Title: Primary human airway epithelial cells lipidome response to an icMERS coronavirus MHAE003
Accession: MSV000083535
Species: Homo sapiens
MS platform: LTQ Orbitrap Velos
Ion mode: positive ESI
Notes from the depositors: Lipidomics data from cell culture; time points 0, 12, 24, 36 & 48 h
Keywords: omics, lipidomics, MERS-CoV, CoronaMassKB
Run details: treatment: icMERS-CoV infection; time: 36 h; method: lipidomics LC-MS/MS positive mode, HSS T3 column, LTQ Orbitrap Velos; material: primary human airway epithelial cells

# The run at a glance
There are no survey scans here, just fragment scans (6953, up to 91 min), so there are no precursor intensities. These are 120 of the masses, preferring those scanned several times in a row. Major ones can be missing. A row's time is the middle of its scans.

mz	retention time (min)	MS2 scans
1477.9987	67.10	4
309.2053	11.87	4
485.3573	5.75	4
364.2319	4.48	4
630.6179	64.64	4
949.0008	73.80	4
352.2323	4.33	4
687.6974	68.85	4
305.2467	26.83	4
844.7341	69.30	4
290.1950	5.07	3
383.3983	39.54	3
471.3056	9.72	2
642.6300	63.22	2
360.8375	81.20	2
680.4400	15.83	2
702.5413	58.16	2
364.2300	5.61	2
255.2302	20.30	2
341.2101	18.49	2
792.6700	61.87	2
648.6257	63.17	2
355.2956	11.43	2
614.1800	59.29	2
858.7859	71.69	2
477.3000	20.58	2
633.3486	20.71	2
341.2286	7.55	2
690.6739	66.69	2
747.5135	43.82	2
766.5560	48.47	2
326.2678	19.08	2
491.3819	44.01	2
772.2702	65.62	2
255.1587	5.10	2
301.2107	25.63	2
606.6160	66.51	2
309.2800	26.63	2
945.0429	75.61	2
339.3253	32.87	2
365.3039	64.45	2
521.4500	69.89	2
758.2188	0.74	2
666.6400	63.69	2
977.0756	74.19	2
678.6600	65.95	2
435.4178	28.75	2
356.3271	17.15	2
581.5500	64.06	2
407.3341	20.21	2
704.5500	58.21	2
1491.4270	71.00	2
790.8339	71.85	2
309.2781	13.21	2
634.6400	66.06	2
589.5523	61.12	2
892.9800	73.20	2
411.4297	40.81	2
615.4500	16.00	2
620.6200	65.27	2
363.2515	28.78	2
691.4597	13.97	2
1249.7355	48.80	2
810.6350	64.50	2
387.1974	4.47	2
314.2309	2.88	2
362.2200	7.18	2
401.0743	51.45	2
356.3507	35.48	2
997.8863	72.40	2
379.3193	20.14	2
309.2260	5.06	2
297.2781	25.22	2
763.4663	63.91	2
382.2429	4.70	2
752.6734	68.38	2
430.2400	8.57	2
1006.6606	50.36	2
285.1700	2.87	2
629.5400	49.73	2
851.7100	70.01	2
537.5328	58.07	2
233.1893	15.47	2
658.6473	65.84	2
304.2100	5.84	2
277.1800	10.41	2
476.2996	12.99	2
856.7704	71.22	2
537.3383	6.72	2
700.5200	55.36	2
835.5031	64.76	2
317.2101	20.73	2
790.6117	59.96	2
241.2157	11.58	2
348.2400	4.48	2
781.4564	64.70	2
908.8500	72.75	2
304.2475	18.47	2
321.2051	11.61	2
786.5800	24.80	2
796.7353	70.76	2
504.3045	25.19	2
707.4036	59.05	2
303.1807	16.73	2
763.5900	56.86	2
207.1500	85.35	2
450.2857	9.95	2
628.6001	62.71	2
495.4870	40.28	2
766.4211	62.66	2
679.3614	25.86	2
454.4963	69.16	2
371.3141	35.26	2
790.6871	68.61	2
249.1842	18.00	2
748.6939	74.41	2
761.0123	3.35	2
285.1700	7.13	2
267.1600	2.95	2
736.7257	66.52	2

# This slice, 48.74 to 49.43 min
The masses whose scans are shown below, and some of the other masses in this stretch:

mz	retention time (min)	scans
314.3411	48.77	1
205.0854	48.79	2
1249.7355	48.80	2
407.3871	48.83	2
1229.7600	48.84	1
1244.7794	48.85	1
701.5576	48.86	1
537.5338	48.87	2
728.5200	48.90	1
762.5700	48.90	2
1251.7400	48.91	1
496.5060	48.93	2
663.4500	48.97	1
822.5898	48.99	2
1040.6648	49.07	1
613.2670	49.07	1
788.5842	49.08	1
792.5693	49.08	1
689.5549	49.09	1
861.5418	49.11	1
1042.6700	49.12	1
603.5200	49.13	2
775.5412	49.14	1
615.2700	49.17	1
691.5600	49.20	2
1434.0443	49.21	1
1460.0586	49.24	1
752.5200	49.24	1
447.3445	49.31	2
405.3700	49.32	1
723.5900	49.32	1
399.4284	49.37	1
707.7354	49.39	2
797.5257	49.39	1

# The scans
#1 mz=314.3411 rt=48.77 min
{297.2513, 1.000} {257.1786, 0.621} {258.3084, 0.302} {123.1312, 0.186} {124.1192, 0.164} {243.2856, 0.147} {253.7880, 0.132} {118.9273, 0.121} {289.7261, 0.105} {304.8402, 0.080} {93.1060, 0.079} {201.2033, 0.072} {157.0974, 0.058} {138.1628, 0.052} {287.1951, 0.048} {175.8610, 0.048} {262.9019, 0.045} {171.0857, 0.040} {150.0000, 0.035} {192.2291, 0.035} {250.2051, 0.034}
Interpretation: Best ion formula, uncertain: C20H44NO+. This scan alone may not settle the call. Much of the strong signal is not assigned to this ion.

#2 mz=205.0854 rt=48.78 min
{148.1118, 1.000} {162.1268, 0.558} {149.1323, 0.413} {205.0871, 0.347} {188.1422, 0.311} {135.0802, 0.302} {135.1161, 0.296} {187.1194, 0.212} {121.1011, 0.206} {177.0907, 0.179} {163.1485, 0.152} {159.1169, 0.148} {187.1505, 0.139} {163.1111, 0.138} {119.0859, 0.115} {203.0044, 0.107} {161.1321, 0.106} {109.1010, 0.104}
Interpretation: The ion is C12H13O3+. This scan alone may not settle the call.

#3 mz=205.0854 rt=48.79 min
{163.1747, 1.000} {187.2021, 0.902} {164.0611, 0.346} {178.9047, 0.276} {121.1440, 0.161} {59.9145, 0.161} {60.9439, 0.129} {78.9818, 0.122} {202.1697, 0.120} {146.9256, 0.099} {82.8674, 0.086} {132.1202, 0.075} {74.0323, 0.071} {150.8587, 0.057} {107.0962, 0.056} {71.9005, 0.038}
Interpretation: Best ion formula, uncertain: C12H13O3+. This scan alone may not settle the call. Much of the strong signal is not assigned to this ion.

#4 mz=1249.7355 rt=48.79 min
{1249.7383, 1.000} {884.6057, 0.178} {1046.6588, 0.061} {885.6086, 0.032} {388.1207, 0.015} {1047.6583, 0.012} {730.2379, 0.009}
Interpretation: [M+Na]+ of C60H110N2O23; a weak lead is CCCCCCCCCCCCCC=CC(O)C(COC1OC(CO)C(OC2OC(CO)C(OC3OC(CO)C(O)C(O)C3NC(C)=O)C(OC3OC(CO)C(O)C(O)C3O)C2O)C(O)C1O)NC(=O)CCCCCCCCCCCCCCC or something close to it. Likely class: Sphingolipids.
Fragment ions:
m/z 1249.7383 precursor
m/z 388.1207 C14H23NNaO10+

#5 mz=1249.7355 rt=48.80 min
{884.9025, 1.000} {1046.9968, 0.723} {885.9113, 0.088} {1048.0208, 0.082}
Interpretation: The ion is C60H110N2NaO23+. This scan alone may not settle the call.

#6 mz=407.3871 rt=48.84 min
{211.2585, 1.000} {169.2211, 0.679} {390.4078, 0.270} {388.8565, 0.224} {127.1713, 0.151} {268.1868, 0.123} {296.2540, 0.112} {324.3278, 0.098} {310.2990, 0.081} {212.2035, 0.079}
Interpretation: The ion is C27H51O2+. This scan alone may not settle the call. Much of the strong signal is not assigned to this ion.

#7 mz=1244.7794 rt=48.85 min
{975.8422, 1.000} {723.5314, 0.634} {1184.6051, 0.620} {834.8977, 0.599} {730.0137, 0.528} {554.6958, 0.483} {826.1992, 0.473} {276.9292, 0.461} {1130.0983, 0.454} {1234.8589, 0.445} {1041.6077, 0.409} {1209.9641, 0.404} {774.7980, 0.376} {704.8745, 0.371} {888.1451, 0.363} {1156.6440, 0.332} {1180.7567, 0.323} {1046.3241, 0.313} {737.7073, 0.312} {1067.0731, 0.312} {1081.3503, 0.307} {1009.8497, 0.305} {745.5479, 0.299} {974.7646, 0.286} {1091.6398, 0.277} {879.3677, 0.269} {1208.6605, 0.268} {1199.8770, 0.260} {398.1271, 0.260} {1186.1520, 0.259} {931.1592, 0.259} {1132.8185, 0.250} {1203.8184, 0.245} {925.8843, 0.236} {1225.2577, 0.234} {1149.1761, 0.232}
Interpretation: Elutes with scan 4, and the two masses fit one molecule, C60H110N2O23, as [M+Na]+ there and [M+NH4]+ here. So this ion is probably C60H114N3O23+.

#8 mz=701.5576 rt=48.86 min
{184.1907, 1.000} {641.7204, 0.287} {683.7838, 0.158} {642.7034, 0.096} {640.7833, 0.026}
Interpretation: The ion is C39H78N2O6P+. This scan alone may not settle the call. Much of the strong signal is not assigned to this ion.

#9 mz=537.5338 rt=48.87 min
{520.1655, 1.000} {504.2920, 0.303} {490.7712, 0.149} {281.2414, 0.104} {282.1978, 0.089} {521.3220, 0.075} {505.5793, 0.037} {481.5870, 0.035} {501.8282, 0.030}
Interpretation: Best ion formula, uncertain: C34H69N2O2+. This scan alone may not settle the call. Much of the strong signal is not assigned to this ion.

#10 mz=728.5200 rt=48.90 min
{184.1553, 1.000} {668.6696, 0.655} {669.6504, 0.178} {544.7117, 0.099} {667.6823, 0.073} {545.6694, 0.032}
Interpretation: Best ion formula, uncertain: C40H75NO8P+. This scan alone may not settle the call. Much of the strong signal is not assigned to this ion.

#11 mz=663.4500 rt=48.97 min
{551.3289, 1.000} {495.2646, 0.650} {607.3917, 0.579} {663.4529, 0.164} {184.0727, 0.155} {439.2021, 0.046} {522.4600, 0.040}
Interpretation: [M+H]+ of C42H63O4P, probably Tris(2,4-di-tert-butylphenyl)phosphate, CC(C)(C)c1ccc(OP(=O)(Oc2ccc(C(C)(C)C)cc2C(C)(C)C)Oc2ccc(C(C)(C)C)cc2C(C)(C)C)c(C(C)(C)C)c1. Likely class: Organic phosphoric acids and derivatives.
Fragment ions:
m/z 663.4529 precursor
m/z 607.3917 C38H56O4P+ (loss of C4H8)
m/z 551.3289 C34H48O4P+
m/z 495.2646 C30H40O4P+
m/z 439.2021 C26H32O4P+
Ranked candidates for C42H63O4P [M+H]+:
Tris(2,4-di-tert-butylphenyl)phosphate, CC(C)(C)c1ccc(OP(=O)(Oc2ccc(C(C)(C)C)cc2C(C)(C)C)Oc2ccc(C(C)(C)C)cc2C(C)(C)C)c(C(C)(C)C)c1 0.79
tris(3,5-ditert-butylphenyl) phosphate, CC(C)(C)c1cc(OP(=O)(Oc2cc(C(C)(C)C)cc(C(C)(C)C)c2)Oc2cc(C(C)(C)C)cc(C(C)(C)C)c2)cc(C(C)(C)C)c1 0.04
none of these 0.17

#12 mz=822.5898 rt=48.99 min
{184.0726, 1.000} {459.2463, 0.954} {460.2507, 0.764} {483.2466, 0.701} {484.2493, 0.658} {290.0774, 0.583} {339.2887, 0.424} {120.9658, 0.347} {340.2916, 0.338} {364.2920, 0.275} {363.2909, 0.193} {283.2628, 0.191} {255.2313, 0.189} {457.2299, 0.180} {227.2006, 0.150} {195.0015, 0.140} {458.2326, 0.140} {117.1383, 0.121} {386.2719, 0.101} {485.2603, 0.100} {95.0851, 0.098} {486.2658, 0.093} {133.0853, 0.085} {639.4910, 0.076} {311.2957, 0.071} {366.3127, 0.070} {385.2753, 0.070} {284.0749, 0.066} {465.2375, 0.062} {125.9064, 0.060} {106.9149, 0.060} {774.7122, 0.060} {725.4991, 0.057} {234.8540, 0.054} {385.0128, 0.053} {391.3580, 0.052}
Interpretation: By mass alone: 117.1383 C6H17N2+, 95.0851 C7H11+.

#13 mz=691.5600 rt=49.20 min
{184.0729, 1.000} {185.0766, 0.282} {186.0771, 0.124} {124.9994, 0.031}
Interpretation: Best ion formula, uncertain: C38H78N2O6P+. What was isolated is the M+2 isotope of that ion.

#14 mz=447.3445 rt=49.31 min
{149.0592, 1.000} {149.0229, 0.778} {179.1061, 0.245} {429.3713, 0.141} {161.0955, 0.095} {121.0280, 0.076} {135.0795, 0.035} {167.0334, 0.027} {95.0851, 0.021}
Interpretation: Best ion formula, uncertain: C28H47O4+.
Fragment ions:
m/z 179.1061 C11H15O2+
m/z 161.0955 C11H13O+
m/z 149.0592 C9H9O2+
m/z 149.0229 C8H5O3+
m/z 121.0280 C7H5O2+

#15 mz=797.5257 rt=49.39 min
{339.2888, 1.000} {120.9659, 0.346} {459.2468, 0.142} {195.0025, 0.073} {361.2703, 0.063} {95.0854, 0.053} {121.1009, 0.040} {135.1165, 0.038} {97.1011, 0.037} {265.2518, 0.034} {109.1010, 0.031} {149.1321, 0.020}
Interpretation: Best ion formula, uncertain: C42H79NaO10P+.
Fragment ions:
m/z 459.2468 C21H41NaO7P+
m/z 361.2703 C21H38NaO3+
m/z 339.2888 C21H39O3+
m/z 195.0025 C3H9NaO6P+
m/z 121.1009 C9H13+
m/z 95.0854 C7H11+

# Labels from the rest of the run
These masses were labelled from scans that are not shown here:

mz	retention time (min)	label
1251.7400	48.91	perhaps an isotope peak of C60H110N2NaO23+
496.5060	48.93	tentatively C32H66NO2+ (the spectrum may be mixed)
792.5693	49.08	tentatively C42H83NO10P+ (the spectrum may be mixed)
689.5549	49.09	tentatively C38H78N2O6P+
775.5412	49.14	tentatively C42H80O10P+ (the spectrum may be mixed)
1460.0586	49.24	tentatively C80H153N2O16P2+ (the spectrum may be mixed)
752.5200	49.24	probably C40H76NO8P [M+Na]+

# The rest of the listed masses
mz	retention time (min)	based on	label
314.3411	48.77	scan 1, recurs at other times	tentatively C20H44NO+ (the spectrum may be mixed) (perhaps background, or a peak's tail)
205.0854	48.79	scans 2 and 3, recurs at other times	probably C12H13O3+ (perhaps background, or a peak's tail)
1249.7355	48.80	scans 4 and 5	tentatively CCCCCCCCCCCCCC=CC(O)C(COC1OC(CO)C(OC2OC(CO)C(OC3OC(CO)C(O)C(O)C3NC(C)=O)C(OC3OC(CO)C(O)C(O)C3O)C2O)C(O)C1O)NC(=O)CCCCCCCCCCCCCCC or an isomer, C60H110N2O23 [M+Na]+
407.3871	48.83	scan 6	probably C27H51O2+ (the spectrum may be mixed)
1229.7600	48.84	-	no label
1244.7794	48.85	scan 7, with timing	probably [M+NH4]+ of the molecule that gives 1249.7355 (C60H110N2O23)
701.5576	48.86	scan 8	probably C39H78N2O6P+ (the spectrum may be mixed)
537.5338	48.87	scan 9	tentatively C34H69N2O2+ (the spectrum may be mixed)
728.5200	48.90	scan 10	tentatively C40H75NO8P+ (the spectrum may be mixed)
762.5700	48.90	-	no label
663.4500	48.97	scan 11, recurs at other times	likely Tris(2,4-di-tert-butylphenyl)phosphate, C42H63O4P [M+H]+, usually a lab contaminant (perhaps background, or a peak's tail)
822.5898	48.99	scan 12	no label
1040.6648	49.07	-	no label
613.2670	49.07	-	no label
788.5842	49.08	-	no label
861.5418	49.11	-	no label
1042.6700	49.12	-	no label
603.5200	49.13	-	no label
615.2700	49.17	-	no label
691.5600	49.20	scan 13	perhaps an isotope peak of C38H78N2O6P+
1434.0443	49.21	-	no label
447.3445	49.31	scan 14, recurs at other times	tentatively C28H47O4+ (perhaps background, or a peak's tail)
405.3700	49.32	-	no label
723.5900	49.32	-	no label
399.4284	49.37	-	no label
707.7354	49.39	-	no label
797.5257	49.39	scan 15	tentatively C42H79NaO10P+

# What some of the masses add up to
- At 48.80 min, 2 masses probably come from one molecule, tentatively CCCCCCCCCCCCCC=CC(O)C(COC1OC(CO)C(OC2OC(CO)C(OC3OC(CO)C(O)C(O)C3NC(C)=O)C(OC3OC(CO)C(O)C(O)C3O)C2O)C(O)C1O)NC(=O)CCCCCCCCCCCCCCC or an isomer (C60H110N2O23): 1249.7355 [M+Na]+ and 1244.7794 [M+NH4]+.